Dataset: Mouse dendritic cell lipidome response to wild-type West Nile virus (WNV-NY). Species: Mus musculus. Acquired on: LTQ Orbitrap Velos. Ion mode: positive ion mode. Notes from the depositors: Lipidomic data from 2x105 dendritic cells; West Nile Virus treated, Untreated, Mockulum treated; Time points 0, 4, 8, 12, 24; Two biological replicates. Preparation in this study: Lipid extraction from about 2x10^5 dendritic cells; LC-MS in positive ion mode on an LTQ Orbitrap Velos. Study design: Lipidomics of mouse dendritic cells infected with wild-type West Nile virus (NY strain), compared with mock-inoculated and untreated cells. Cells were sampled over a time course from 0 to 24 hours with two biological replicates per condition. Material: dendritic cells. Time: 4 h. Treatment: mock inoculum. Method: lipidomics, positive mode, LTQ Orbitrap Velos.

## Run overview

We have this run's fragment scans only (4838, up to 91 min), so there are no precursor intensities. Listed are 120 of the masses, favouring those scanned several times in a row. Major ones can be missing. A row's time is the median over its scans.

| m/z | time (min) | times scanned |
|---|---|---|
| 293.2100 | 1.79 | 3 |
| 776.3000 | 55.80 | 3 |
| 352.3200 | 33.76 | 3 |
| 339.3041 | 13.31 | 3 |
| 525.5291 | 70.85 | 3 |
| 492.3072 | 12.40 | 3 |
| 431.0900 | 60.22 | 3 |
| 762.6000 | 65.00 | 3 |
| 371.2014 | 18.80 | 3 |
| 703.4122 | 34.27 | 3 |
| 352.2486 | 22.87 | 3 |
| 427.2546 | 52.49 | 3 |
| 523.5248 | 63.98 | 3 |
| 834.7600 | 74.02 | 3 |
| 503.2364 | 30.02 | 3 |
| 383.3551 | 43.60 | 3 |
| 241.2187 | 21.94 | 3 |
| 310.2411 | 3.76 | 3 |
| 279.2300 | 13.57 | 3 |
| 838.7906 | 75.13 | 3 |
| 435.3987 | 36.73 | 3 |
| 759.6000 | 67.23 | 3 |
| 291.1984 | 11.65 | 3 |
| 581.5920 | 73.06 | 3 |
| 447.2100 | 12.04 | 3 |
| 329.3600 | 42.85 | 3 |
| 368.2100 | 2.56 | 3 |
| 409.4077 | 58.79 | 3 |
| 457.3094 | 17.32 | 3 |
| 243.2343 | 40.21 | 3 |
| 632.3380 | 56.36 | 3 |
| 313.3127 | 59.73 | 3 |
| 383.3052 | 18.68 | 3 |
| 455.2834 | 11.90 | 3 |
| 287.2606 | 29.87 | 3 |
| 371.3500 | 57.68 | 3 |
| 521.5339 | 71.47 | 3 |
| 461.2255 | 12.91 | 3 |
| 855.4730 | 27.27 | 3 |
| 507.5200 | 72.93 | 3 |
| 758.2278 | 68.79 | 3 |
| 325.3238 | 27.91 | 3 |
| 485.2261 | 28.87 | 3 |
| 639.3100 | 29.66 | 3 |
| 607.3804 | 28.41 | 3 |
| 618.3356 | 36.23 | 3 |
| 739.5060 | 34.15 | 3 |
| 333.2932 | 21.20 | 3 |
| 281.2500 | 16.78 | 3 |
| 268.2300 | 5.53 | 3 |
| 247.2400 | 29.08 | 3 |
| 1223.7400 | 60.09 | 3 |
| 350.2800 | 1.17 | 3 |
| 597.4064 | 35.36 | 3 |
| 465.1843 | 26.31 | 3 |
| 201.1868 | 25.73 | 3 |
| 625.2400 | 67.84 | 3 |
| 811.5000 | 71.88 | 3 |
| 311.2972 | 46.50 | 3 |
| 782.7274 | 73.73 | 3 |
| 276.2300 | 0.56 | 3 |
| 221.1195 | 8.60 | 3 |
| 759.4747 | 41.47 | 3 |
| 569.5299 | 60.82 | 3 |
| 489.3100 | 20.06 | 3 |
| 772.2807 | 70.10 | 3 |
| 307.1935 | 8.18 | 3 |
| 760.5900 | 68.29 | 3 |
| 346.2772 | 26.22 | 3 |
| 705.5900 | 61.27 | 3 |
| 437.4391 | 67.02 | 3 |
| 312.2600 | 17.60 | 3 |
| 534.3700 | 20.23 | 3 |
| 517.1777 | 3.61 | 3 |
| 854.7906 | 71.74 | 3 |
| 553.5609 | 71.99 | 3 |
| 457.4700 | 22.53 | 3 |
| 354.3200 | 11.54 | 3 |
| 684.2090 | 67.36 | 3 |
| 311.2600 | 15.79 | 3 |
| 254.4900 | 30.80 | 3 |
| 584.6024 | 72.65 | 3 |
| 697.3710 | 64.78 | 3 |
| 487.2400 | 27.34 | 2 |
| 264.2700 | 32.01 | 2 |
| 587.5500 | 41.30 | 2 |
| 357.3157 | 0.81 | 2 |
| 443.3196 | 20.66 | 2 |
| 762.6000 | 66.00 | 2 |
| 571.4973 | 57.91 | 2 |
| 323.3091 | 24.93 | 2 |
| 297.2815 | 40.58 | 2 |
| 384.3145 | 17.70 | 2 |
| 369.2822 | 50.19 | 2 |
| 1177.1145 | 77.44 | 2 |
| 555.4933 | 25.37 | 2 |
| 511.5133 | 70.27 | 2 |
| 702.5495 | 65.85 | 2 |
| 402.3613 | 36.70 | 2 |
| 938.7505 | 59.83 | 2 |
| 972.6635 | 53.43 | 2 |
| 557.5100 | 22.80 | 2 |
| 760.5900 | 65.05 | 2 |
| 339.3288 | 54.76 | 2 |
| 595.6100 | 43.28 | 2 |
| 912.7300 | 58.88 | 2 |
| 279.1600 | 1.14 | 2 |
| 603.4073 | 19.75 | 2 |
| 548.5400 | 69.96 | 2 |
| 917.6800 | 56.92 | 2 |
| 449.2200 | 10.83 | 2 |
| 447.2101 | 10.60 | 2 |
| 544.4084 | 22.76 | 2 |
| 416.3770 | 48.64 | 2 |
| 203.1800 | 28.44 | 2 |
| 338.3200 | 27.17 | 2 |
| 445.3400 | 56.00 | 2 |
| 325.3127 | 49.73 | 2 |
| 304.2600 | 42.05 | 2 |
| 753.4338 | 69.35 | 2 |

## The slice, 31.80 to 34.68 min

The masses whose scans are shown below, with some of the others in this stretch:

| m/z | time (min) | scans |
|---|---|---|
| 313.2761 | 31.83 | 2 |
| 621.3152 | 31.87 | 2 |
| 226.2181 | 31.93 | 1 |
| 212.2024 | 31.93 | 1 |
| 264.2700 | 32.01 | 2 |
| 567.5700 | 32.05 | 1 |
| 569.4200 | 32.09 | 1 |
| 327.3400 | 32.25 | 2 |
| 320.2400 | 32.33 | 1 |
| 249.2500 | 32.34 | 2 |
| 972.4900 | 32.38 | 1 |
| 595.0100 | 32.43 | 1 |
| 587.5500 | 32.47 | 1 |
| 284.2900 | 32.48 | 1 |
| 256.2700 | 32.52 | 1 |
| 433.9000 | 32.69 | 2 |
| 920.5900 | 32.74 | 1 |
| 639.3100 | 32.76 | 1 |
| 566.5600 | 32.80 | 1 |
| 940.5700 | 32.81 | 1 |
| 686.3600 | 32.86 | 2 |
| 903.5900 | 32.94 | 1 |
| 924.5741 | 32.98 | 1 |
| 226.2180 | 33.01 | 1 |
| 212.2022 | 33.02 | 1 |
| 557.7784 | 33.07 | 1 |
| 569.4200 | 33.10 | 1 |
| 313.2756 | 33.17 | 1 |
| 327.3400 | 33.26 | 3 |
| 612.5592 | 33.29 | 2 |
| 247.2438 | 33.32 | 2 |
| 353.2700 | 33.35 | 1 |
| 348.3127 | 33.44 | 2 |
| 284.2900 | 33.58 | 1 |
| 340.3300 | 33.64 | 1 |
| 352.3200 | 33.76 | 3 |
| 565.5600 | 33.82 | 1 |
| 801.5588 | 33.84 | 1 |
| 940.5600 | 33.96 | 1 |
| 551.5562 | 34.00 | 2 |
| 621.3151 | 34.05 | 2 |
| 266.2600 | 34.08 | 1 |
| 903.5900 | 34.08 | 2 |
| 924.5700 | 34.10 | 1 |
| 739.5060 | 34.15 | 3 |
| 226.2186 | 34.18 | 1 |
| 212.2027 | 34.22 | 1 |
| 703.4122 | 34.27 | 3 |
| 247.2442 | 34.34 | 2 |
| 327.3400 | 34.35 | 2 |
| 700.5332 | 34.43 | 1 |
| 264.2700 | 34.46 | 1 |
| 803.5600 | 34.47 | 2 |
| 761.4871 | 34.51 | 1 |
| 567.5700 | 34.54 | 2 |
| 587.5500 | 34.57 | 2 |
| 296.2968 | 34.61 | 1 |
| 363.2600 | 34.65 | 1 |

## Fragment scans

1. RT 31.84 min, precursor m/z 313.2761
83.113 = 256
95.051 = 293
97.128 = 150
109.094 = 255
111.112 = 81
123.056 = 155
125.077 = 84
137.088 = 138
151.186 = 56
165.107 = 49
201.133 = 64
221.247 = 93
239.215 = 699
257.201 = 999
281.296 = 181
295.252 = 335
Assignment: Ion formula C19H37O3+; adduct and structure open. This scan alone may not settle the call. Some main peaks are unassigned, so the spectrum may be mixed.

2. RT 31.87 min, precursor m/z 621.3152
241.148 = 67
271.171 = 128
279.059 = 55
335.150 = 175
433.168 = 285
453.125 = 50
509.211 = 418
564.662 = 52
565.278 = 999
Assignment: Ion formula C33H51O7P2+; adduct and structure open. This scan alone may not settle the call. Some main peaks are unassigned, so the spectrum may be mixed.

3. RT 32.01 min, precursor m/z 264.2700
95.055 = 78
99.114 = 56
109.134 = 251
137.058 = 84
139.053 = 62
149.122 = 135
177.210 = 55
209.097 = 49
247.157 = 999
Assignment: Tentative composition C18H34N+. This scan alone may not settle the call. Some main peaks are unassigned, so the spectrum may be mixed.

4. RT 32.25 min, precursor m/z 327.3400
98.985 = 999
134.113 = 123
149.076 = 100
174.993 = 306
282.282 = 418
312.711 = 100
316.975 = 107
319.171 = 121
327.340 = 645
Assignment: Tentative composition C20H43N2O+. This scan alone may not settle the call.

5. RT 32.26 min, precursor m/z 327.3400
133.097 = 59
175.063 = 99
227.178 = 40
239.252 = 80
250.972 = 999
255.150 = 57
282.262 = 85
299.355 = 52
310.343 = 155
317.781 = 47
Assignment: Tentative composition C20H43N2O+. This scan alone may not settle the call. Some main peaks are unassigned, so the spectrum may be mixed.

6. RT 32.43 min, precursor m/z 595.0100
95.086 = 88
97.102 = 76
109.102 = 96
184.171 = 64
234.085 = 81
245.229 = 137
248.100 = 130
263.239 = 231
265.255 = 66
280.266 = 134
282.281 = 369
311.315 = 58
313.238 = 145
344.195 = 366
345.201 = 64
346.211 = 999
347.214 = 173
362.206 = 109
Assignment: Low-mass fragments fit 109.102 C8H13+, 97.102 C7H13+, 95.086 C7H11+.

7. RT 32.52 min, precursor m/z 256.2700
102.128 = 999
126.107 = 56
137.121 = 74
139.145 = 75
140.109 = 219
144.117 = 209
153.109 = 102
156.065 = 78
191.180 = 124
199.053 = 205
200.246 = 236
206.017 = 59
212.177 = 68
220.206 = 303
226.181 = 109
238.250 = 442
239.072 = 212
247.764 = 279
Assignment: Unknown.

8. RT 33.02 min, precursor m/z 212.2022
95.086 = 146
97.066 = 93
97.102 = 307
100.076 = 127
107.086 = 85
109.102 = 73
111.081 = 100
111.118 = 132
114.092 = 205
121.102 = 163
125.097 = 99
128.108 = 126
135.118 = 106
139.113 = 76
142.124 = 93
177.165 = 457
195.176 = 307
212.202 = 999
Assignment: Ion formula C13H26NO+; adduct and structure open. Estimated probability 0.99.
Annotated peaks:
  212.202 precursor
  195.176 C13H23O+ loss of NH3
  177.165 C13H21+ loss of H2O + NH3
  142.124 C8H16NO+ loss of C5H10
  139.113 C9H15O+ loss of C4H11N
  135.118 C10H15+
  128.108 C7H14NO+ loss of C6H12
  125.097 C8H13O+ loss of C5H13N
  114.092 C6H12NO+ loss of C7H14
  111.118 C8H15+ loss of C5H11NO
  111.081 C7H11O+ loss of C6H15N
  109.102 C8H13+ loss of C5H13NO
  107.086 C8H11+
  100.076 C5H10NO+ loss of C8H16
  97.102 C7H13+ loss of C6H13NO
  97.066 C6H9O+ loss of C7H17N
  95.086 C7H11+ loss of C6H15NO

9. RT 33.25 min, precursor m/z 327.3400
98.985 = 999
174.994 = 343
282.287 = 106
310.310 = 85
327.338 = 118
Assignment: Ion formula C20H43N2O+; adduct and structure open. This scan alone may not settle the call.

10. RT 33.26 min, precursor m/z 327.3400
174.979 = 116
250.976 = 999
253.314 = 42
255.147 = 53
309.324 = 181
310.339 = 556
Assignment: Ion formula C20H43N2O+; adduct and structure open. This scan alone may not settle the call. Some main peaks are unassigned, so the spectrum may be mixed.

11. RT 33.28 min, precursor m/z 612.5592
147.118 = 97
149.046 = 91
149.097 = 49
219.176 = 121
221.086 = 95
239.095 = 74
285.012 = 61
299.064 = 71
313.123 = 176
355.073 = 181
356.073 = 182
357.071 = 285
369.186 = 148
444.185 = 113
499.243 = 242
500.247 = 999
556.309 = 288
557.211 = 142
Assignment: Low-mass fragments fit 149.046 C5H9O5+, 147.118 C11H15+.

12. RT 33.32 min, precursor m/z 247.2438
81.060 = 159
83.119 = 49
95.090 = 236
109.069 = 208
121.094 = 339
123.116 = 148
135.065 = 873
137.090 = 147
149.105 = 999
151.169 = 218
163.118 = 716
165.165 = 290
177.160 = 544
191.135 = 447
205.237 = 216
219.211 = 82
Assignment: Ion formula C18H31+; adduct and structure open. This scan alone may not settle the call. Some main peaks are unassigned, so the spectrum may be mixed.

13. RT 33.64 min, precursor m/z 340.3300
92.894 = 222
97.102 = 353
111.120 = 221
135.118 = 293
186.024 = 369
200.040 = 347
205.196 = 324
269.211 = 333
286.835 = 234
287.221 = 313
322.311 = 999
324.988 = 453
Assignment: Low-mass fragments fit 135.118 C10H15+, 97.102 C7H13+.

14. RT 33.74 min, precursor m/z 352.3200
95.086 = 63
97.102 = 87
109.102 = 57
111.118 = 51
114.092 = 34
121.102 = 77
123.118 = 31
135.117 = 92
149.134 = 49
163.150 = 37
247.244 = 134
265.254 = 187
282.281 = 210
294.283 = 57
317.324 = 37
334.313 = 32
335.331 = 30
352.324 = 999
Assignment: Low-mass fragments fit 149.134 C11H17+, 135.117 C10H15+, 123.118 C9H15+, 121.102 C9H13+, 114.092 C6H12NO+, 111.118 C8H15+, 109.102 C8H13+, 97.102 C7H13+, 95.086 C7H11+.

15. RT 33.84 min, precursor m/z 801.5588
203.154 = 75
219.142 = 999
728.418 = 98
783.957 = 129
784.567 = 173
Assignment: Tentative composition C48H73N4O6+. This ion alone may not settle the call. Some main peaks are unassigned, so the spectrum may be mixed.

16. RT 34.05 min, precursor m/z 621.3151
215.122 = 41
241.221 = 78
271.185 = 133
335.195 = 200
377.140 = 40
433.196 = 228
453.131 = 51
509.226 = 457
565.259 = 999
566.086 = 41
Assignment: Ion formula C33H51O7P2+; adduct and structure open. This scan alone may not settle the call.

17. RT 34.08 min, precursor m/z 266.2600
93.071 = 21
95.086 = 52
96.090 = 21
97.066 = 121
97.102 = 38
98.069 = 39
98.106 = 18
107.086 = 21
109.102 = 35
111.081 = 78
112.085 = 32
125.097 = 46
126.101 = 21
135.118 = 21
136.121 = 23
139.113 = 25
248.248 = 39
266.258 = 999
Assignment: Low-mass fragments fit 135.118 C10H15+, 109.102 C8H13+, 107.086 C8H11+, 97.102 C7H13+, 95.086 C7H11+, 93.071 C7H9+.

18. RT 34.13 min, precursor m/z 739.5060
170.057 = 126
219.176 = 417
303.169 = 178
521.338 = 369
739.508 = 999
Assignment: Ranked ion formulas (unconfirmed): C42H67N4O7+, score 0.22. Low-mass fragments fit 170.057 C6H8N3O3+.

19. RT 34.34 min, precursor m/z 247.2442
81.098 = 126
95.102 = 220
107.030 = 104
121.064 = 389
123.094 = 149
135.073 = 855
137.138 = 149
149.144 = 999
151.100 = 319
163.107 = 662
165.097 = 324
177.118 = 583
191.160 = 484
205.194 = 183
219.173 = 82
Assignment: Ion formula C18H31+; adduct and structure open. This scan alone may not settle the call. Some main peaks are unassigned, so the spectrum may be mixed.

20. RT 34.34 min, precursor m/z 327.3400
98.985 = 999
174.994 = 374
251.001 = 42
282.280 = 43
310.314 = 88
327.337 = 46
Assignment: Ion formula C20H43N2O+; adduct and structure open. This scan alone may not settle the call. Some main peaks are unassigned, so the spectrum may be mixed.

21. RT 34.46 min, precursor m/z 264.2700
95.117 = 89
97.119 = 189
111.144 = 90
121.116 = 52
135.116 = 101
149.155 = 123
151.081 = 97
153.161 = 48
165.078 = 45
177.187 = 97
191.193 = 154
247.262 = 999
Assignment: Tentative composition C18H34N+. This ion alone may not settle the call. Some main peaks are unassigned, so the spectrum may be mixed.

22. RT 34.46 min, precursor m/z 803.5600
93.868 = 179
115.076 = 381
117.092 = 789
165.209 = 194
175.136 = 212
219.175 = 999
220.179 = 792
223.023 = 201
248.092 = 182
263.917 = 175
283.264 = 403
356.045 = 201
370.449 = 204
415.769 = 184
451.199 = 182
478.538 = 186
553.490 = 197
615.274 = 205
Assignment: Low-mass fragments fit 117.092 C6H13O2+, 115.076 C6H11O2+.

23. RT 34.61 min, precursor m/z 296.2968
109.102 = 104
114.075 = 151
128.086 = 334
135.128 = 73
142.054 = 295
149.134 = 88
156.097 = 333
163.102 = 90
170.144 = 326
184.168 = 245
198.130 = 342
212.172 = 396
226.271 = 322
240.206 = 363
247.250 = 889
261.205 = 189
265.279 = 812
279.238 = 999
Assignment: Low-mass fragments fit 109.102 C8H13+.

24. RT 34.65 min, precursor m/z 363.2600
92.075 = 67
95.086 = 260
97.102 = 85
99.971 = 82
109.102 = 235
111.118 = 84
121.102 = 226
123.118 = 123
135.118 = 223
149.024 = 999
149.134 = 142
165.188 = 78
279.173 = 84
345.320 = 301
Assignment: Low-mass fragments fit 149.134 C11H17+, 135.118 C10H15+, 123.118 C9H15+, 121.102 C9H13+, 111.118 C8H15+, 109.102 C8H13+, 97.102 C7H13+, 95.086 C7H11+.

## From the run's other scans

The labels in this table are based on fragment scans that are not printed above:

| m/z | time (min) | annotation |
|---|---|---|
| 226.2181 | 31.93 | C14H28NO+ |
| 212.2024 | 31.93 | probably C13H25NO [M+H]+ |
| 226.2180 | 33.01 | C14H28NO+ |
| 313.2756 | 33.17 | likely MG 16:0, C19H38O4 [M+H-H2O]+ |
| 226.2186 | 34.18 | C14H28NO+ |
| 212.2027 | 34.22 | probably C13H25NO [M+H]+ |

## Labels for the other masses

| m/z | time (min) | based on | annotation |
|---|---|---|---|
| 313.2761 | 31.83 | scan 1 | probably C19H37O3+ (the spectrum may be mixed) |
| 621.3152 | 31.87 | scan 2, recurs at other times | probably C33H51O7P2+ (the spectrum may be mixed) (perhaps background, or a peak's tail) |
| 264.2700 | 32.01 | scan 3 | tentatively C18H34N+ (the spectrum may be mixed) |
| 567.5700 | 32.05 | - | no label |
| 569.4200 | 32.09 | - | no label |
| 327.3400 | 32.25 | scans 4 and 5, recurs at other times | tentatively C20H43N2O+ (perhaps background, or a peak's tail) |
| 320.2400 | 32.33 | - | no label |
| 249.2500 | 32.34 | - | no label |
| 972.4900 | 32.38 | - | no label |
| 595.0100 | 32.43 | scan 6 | no label |
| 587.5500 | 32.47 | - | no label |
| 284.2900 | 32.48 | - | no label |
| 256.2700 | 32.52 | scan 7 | no label |
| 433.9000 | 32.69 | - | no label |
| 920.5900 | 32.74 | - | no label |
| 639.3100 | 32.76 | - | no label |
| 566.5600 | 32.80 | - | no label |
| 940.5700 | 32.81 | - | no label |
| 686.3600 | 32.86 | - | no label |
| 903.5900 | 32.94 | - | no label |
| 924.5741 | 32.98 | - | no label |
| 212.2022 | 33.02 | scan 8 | C13H26NO+ |
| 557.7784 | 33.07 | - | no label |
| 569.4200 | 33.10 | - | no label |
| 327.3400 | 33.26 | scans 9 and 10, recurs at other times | probably C20H43N2O+ (perhaps background, or a peak's tail) |
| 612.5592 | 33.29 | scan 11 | no label |
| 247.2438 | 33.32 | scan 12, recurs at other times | probably C18H31+ (the spectrum may be mixed) (perhaps background, or a peak's tail) |
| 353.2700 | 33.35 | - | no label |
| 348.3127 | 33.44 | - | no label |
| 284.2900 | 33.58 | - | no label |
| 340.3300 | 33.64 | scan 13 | no label |
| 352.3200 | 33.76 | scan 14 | no label |
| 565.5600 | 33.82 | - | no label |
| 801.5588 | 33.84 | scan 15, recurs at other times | tentatively C48H73N4O6+ (the spectrum may be mixed) (perhaps background, or a peak's tail) |
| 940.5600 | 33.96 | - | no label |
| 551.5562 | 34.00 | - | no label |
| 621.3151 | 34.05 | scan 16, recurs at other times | probably C33H51O7P2+ (perhaps background, or a peak's tail) |
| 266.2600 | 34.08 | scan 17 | no label |
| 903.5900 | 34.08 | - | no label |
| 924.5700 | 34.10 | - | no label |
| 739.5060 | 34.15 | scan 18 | no label |
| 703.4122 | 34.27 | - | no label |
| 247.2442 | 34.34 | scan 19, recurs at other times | probably C18H31+ (the spectrum may be mixed) (perhaps background, or a peak's tail) |
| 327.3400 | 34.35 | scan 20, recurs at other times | probably C20H43N2O+ (the spectrum may be mixed) (perhaps background, or a peak's tail) |
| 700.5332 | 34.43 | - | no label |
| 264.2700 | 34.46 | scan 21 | tentatively C18H34N+ (the spectrum may be mixed) |
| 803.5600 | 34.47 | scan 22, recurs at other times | no label (perhaps background, or a peak's tail) |
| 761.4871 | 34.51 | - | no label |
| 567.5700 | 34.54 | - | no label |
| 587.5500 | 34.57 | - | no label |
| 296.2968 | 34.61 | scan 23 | no label |
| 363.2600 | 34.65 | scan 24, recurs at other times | no label (perhaps background, or a peak's tail) |